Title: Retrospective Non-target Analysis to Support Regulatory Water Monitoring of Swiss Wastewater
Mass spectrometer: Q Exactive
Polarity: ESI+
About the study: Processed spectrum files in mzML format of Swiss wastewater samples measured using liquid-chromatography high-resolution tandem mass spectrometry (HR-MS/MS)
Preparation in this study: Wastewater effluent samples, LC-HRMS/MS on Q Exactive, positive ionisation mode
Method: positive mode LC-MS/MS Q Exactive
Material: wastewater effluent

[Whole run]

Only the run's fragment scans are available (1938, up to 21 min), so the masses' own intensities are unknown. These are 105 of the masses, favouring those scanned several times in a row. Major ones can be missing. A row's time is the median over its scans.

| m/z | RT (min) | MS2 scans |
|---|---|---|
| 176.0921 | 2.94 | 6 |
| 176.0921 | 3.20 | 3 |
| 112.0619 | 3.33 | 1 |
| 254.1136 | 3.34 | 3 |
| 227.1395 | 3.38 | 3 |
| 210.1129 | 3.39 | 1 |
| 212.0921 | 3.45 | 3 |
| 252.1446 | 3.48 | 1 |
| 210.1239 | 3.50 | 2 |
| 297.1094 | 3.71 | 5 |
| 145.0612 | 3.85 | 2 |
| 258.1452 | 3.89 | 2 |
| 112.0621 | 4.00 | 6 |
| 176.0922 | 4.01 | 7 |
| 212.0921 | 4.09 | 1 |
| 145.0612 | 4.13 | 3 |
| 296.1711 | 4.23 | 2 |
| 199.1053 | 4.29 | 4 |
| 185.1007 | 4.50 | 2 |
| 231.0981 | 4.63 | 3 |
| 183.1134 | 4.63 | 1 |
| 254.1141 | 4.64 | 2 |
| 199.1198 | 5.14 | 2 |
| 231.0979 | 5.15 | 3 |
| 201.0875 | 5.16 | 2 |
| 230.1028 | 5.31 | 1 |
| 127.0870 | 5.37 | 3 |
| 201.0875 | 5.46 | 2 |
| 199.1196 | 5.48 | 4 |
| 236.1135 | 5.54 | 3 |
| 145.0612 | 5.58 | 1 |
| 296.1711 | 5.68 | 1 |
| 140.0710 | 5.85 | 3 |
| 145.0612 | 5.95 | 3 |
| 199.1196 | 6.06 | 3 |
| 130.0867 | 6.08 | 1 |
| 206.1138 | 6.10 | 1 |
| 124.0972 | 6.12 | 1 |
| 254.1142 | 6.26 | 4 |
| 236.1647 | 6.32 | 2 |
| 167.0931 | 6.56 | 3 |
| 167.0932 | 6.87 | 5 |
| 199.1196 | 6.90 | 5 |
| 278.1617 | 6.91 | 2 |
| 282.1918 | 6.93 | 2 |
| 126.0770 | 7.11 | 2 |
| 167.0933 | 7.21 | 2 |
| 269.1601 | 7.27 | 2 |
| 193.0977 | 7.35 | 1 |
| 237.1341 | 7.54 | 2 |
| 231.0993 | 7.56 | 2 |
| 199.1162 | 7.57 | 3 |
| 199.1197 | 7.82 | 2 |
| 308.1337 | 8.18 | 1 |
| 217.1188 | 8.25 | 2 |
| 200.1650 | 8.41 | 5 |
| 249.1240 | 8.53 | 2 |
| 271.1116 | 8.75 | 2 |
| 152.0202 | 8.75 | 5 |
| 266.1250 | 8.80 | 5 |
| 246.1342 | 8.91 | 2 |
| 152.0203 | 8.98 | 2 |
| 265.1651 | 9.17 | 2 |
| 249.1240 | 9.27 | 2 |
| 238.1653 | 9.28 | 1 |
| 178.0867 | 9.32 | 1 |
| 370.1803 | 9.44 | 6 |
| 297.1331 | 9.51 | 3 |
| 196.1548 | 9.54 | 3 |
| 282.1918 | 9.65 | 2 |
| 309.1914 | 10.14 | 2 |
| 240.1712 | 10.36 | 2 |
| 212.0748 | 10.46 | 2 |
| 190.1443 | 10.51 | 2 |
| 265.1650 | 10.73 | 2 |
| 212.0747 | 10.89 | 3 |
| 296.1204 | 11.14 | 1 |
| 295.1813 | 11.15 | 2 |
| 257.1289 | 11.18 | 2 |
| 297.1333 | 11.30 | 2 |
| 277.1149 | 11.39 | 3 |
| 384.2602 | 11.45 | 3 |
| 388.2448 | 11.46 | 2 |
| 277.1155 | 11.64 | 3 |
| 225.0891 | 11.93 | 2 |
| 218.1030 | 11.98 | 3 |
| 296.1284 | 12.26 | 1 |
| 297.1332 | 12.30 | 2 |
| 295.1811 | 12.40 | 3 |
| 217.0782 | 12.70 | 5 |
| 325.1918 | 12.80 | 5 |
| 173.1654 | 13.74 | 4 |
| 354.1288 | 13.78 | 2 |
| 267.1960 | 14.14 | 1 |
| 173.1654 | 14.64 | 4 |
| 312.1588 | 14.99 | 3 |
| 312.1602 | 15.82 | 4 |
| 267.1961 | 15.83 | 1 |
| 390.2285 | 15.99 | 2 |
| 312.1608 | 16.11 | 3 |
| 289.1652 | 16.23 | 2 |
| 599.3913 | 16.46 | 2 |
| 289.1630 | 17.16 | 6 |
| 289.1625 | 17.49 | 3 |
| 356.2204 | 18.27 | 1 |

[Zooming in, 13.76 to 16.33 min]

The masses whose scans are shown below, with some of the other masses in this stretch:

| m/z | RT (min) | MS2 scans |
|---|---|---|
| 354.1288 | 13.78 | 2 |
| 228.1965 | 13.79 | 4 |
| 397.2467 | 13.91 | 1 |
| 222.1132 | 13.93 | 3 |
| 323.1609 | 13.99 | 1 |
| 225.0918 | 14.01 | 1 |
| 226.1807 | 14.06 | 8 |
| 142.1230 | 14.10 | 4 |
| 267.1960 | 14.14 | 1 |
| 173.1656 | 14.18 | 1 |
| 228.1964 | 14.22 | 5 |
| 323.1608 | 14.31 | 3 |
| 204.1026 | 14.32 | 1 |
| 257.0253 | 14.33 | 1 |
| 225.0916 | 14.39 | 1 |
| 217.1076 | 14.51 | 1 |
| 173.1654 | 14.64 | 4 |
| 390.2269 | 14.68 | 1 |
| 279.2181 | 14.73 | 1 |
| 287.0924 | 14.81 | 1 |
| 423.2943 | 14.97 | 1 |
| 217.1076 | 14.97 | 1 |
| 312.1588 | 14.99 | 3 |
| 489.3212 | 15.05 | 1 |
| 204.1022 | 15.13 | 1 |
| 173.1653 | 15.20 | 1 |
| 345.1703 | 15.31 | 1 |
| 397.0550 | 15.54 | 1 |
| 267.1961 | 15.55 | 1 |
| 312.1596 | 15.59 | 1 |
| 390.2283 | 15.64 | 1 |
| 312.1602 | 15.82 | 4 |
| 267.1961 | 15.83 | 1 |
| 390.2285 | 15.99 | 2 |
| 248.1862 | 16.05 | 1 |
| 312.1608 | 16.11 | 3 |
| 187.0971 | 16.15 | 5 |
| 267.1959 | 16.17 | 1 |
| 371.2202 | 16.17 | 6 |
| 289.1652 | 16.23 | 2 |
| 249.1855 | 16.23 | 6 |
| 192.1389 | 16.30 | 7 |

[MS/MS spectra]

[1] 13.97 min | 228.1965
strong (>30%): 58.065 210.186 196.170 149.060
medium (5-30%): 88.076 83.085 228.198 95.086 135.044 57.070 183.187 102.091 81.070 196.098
The ion is C13H26NO2+. Estimated probability 1.00.
Fragment ions:
  m/z 57.070 C4H9+ (loss of C9H17NO2)
  m/z 58.065 C3H8N+ (loss of C10H18O2)
  m/z 81.070 C6H9+ (loss of C7H17NO2)
  m/z 83.085 C6H11+ (loss of C7H15NO2)
  m/z 88.076 C4H10NO+ (loss of C9H16O)
  m/z 95.086 C7H11+ (loss of C6H15NO2)
  m/z 102.091 C5H12NO+ (loss of C8H14O)
  m/z 196.170 C12H22NO+ (loss of CH4O)
  m/z 210.186 C13H24NO+ (loss of H2O)
  m/z 228.198 precursor

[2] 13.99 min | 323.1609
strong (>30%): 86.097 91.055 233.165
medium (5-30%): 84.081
Likely formula C16H22N2O5 ([M+H]+, ion C16H23N2O5+). Estimated probability 0.81.
Fragment ions:
  m/z 84.081 C5H10N+
  m/z 86.097 C5H12N+
  m/z 91.055 C7H7+
  m/z 233.165 C14H21N2O+ (loss of C2H2O4)

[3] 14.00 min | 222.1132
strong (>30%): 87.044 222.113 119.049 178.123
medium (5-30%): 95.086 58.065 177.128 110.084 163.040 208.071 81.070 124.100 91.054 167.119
The ion is C12H16NO3+. Estimated probability 0.98.
Fragment ions:
  m/z 58.065 C3H8N+ (loss of C9H8O3)
  m/z 81.070 C6H9+ (loss of C6H7NO3)
  m/z 87.044 C4H7O2+ (loss of C8H9NO)
  m/z 91.054 C7H7+ (loss of C5H9NO3)
  m/z 95.086 C7H11+ (loss of C5H5NO3)
  m/z 119.049 C8H7O+ (loss of C4H9NO2)
  m/z 163.040 C9H7O3+ (loss of C3H9N)
  m/z 178.123 C11H16NO+ (loss of CO2)
  m/z 222.113 precursor

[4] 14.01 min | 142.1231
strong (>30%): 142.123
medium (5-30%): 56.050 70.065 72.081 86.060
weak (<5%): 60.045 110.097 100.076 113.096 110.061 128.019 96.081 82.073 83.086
The ion is C8H16NO+. Estimated probability 1.00.
Fragment ions:
  m/z 56.050 C3H6N+ (loss of C5H10O)
  m/z 60.045 C2H6NO+ (loss of C6H10)
  m/z 70.065 C4H8N+ (loss of C4H8O)
  m/z 72.081 C4H10N+ (loss of C4H6O)
  m/z 83.086 C6H11+ (loss of C2H5NO)
  m/z 86.060 C4H8NO+ (loss of C4H8)
  m/z 96.081 C6H10N+ (loss of C2H6O)
  m/z 100.076 C5H10NO+ (loss of C3H6)
  m/z 110.097 C7H12N+ (loss of CH4O)
  m/z 113.096 C7H13O+ (loss of CH3N)
  m/z 142.123 precursor

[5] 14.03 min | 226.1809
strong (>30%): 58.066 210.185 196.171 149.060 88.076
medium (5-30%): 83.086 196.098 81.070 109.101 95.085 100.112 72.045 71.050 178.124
The ion is C13H24NO2+. Estimated probability 1.00.
Fragment ions:
  m/z 58.066 C3H8N+ (loss of C10H16O2)
  m/z 71.050 C4H7O+ (loss of C9H17NO)
  m/z 72.045 C3H6NO+ (loss of C10H18O)
  m/z 81.070 C6H9+ (loss of C7H15NO2)
  m/z 83.086 C6H11+ (loss of C7H13NO2)
  m/z 88.076 C4H10NO+ (loss of C9H14O)
  m/z 95.085 C7H11+ (loss of C6H13NO2)
  m/z 100.112 C6H14N+ (loss of C7H10O2)
  m/z 109.101 C8H13+ (loss of C5H11NO2)
  m/z 178.124 C11H16NO+
  m/z 196.171 C12H22NO+ (loss of CH2O)

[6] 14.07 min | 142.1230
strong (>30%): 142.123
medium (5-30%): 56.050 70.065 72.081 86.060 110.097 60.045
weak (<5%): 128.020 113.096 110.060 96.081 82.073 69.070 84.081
The ion is C8H16NO+. Estimated probability 1.00.
Fragment ions:
  m/z 56.050 C3H6N+ (loss of C5H10O)
  m/z 60.045 C2H6NO+ (loss of C6H10)
  m/z 69.070 C5H9+ (loss of C3H7NO)
  m/z 70.065 C4H8N+ (loss of C4H8O)
  m/z 72.081 C4H10N+ (loss of C4H6O)
  m/z 84.081 C5H10N+ (loss of C3H6O)
  m/z 86.060 C4H8NO+ (loss of C4H8)
  m/z 96.081 C6H10N+ (loss of C2H6O)
  m/z 110.097 C7H12N+ (loss of CH4O)
  m/z 113.096 C7H13O+ (loss of CH3N)
  m/z 142.123 precursor

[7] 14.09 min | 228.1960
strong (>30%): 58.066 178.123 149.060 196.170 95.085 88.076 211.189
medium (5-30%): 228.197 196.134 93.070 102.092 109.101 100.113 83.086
The ion is C13H26NO2+. Estimated probability 0.99.
Fragment ions:
  m/z 83.086 C6H11+ (loss of C7H15NO2)
  m/z 93.070 C7H9+
  m/z 95.085 C7H11+ (loss of C6H15NO2)
  m/z 109.101 C8H13+ (loss of C5H13NO2)
  m/z 196.170 C12H22NO+ (loss of CH4O)
  m/z 228.197 precursor

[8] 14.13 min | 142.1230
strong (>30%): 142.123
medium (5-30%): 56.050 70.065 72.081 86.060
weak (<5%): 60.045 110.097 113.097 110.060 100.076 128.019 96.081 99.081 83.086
The ion is C8H16NO+. Estimated probability 1.00.
Fragment ions:
  m/z 56.050 C3H6N+ (loss of C5H10O)
  m/z 60.045 C2H6NO+ (loss of C6H10)
  m/z 70.065 C4H8N+ (loss of C4H8O)
  m/z 72.081 C4H10N+ (loss of C4H6O)
  m/z 83.086 C6H11+ (loss of C2H5NO)
  m/z 86.060 C4H8NO+ (loss of C4H8)
  m/z 96.081 C6H10N+ (loss of C2H6O)
  m/z 99.081 C6H11O+ (loss of C2H5N)
  m/z 100.076 C5H10NO+ (loss of C3H6)
  m/z 110.097 C7H12N+ (loss of CH4O)
  m/z 113.097 C7H13O+ (loss of CH3N)
  m/z 142.123 precursor

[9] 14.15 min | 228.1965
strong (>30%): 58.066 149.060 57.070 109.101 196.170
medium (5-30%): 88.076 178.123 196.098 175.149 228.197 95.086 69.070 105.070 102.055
The ion is C13H26NO2+. Estimated probability 1.00.
Fragment ions:
  m/z 57.070 C4H9+ (loss of C9H17NO2)
  m/z 58.066 C3H8N+ (loss of C10H18O2)
  m/z 69.070 C5H9+ (loss of C8H17NO2)
  m/z 88.076 C4H10NO+ (loss of C9H16O)
  m/z 95.086 C7H11+ (loss of C6H15NO2)
  m/z 102.055 C4H8NO2+ (loss of C9H18)
  m/z 105.070 C8H9+
  m/z 109.101 C8H13+ (loss of C5H13NO2)
  m/z 175.149 C13H19+ (loss of 2 H2O + NH3)
  m/z 196.170 C12H22NO+ (loss of CH4O)
  m/z 228.197 precursor

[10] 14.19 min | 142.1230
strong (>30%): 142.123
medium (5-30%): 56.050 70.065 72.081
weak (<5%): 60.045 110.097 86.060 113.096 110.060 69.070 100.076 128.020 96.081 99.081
The ion is C8H16NO+. Estimated probability 1.00.
Fragment ions:
  m/z 56.050 C3H6N+ (loss of C5H10O)
  m/z 60.045 C2H6NO+ (loss of C6H10)
  m/z 69.070 C5H9+ (loss of C3H7NO)
  m/z 70.065 C4H8N+ (loss of C4H8O)
  m/z 72.081 C4H10N+ (loss of C4H6O)
  m/z 86.060 C4H8NO+ (loss of C4H8)
  m/z 96.081 C6H10N+ (loss of C2H6O)
  m/z 99.081 C6H11O+ (loss of C2H5N)
  m/z 100.076 C5H10NO+ (loss of C3H6)
  m/z 110.097 C7H12N+ (loss of CH4O)
  m/z 113.096 C7H13O+ (loss of CH3N)
  m/z 142.123 precursor

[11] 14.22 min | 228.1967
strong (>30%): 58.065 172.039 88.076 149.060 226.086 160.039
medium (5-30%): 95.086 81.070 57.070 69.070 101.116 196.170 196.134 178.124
The ion is C13H26NO2+. Estimated probability 0.91.
Fragment ions:
  m/z 57.070 C4H9+ (loss of C9H17NO2)
  m/z 58.065 C3H8N+ (loss of C10H18O2)
  m/z 69.070 C5H9+ (loss of C8H17NO2)
  m/z 81.070 C6H9+ (loss of C7H17NO2)
  m/z 88.076 C4H10NO+ (loss of C9H16O)
  m/z 95.086 C7H11+ (loss of C6H15NO2)
  m/z 196.170 C12H22NO+ (loss of CH4O)

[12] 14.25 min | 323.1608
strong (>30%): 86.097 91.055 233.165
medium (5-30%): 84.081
Likely formula C16H22N2O5 ([M+H]+, ion C16H23N2O5+). Estimated probability 0.81.
Fragment ions:
  m/z 84.081 C5H10N+
  m/z 86.097 C5H12N+
  m/z 91.055 C7H7+
  m/z 233.165 C14H21N2O+ (loss of C2H2O4)

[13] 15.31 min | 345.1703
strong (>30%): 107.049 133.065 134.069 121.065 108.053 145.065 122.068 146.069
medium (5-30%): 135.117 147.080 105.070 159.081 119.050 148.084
Likely formula C20H24O5 ([M+H]+, ion C20H25O5+). Estimated probability 0.97.
Fragment ions:
  m/z 105.070 C8H9+
  m/z 107.049 C7H7O+
  m/z 119.050 C8H7O+
  m/z 121.065 C8H9O+
  m/z 133.065 C9H9O+
  m/z 135.117 C10H15+
  m/z 145.065 C10H9O+
  m/z 147.080 C10H11O+ (loss of C10H14O4)
  m/z 159.081 C11H11O+ (loss of C9H14O4)

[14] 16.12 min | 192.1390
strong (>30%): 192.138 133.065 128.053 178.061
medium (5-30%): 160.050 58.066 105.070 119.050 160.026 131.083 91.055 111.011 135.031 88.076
The ion is C12H18NO+.

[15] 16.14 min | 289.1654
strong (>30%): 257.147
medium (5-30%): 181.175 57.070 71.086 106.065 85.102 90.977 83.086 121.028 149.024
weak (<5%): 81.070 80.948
Tentative composition C14H25O6+. The call may need more than this one scan. Much of the strong signal is not assigned to this ion.

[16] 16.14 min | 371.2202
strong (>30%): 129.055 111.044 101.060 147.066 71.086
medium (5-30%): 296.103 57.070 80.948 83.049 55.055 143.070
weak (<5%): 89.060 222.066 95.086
Tentative formulas, best first: C16H36O7P+, score 0.62; C21H32NaO4+, score 0.11. The first would be C16H35O7P as [M+H]+. Assuming C16H36O7P+: fragments: 147.066 C6H11O4+, 143.070 C7H11O3+, 129.055 C6H9O3+, 111.044 C6H7O2+, 101.060 C5H9O2+, 83.049 C5H7O+, 71.086 C5H11+, 57.070 C4H9+, 55.055 C4H7+.

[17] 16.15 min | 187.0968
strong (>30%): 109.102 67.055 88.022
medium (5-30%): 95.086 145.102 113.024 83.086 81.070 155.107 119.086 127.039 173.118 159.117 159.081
Likely formula C9H14O4 ([M+H]+, ion C9H15O4+). Estimated probability 0.88.
Fragment ions:
  m/z 67.055 C5H7+ (loss of C4H8O4)
  m/z 81.070 C6H9+ (loss of C3H6O4)
  m/z 83.086 C6H11+ (loss of C3H4O4)
  m/z 95.086 C7H11+ (loss of C2H4O4)
  m/z 109.102 C8H13+ (loss of CH2O4)
  m/z 113.024 C5H5O3+ (loss of C4H10O)
  m/z 127.039 C6H7O3+ (loss of C3H8O)

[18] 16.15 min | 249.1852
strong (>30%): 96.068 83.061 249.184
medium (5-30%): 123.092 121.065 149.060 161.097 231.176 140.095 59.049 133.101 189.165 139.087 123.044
Tentative composition C16H25O2+. A better scan would help confirm this.

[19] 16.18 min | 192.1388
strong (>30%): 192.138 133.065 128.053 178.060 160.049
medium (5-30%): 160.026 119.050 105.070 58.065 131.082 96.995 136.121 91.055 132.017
The ion is C12H18NO+.

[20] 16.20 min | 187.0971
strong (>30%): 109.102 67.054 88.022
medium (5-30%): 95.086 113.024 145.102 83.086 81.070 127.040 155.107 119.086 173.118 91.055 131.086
Likely formula C9H14O4 ([M+H]+, ion C9H15O4+). Estimated probability 0.88.
Fragment ions:
  m/z 67.054 C5H7+ (loss of C4H8O4)
  m/z 81.070 C6H9+ (loss of C3H6O4)
  m/z 83.086 C6H11+ (loss of C3H4O4)
  m/z 91.055 C7H7+
  m/z 95.086 C7H11+ (loss of C2H4O4)
  m/z 109.102 C8H13+ (loss of CH2O4)
  m/z 113.024 C5H5O3+ (loss of C4H10O)
  m/z 127.040 C6H7O3+ (loss of C3H8O)

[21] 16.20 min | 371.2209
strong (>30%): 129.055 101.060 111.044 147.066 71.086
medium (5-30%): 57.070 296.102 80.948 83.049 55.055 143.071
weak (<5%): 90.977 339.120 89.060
Fragments with one fitting formula: 147.066 C6H11O4+, 143.071 C7H11O3+, 129.055 C6H9O3+, 111.044 C6H7O2+, 101.060 C5H9O2+, 83.049 C5H7O+, 71.086 C5H11+, 57.070 C4H9+, 55.055 C4H7+. Tentative formulas, best first: C16H36O7P+, score 0.22.

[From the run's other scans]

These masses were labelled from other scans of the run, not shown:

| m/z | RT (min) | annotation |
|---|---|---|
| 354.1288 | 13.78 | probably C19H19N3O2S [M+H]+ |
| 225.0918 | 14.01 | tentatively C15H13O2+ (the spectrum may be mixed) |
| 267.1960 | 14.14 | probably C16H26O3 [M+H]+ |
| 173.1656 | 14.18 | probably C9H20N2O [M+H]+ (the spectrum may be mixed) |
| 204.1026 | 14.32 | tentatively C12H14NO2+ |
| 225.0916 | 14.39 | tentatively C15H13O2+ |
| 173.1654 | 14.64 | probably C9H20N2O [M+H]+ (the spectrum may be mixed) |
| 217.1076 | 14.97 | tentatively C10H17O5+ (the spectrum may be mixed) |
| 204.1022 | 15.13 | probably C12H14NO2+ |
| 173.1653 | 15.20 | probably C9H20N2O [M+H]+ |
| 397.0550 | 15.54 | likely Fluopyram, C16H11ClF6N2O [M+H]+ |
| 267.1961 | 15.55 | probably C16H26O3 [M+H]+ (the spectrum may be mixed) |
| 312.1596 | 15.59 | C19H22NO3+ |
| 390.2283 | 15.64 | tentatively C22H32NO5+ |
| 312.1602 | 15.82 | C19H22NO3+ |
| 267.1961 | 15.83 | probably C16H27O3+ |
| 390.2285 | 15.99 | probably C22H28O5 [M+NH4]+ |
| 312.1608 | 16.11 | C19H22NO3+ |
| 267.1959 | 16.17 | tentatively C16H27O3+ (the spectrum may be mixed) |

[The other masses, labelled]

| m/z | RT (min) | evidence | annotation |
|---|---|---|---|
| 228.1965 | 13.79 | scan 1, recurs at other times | C13H26NO2+ (perhaps background, or a peak's tail) |
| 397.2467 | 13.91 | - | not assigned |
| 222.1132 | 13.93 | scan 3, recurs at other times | C12H16NO3+ (perhaps background, or a peak's tail) |
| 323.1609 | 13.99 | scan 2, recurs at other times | probably C16H22N2O5 [M+H]+ (perhaps background, or a peak's tail) |
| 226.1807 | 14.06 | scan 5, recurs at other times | C13H24NO2+ (perhaps background, or a peak's tail) |
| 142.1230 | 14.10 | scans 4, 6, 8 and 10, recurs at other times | C8H16NO+ (perhaps background, or a peak's tail) |
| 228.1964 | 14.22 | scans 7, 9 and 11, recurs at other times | C13H26NO2+ (perhaps background, or a peak's tail) |
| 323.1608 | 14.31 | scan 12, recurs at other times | probably C16H22N2O5 [M+H]+ (perhaps background, or a peak's tail) |
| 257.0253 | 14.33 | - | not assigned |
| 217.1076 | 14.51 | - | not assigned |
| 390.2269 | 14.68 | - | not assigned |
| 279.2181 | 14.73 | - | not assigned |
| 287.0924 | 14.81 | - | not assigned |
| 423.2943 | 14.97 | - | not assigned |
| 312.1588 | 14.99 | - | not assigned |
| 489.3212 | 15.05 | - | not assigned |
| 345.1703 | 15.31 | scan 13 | probably C20H24O5 [M+H]+ |
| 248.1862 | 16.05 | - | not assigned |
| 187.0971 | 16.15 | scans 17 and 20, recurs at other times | probably C9H14O4 [M+H]+ (perhaps background, or a peak's tail) |
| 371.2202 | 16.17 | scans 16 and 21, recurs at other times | not assigned (perhaps background, or a peak's tail) |
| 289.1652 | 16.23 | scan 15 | tentatively C14H25O6+ (the spectrum may be mixed) |
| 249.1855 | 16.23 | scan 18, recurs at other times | tentatively C16H25O2+ (perhaps background, or a peak's tail) |
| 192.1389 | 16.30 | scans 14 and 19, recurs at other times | probably C12H18NO+ (perhaps background, or a peak's tail) |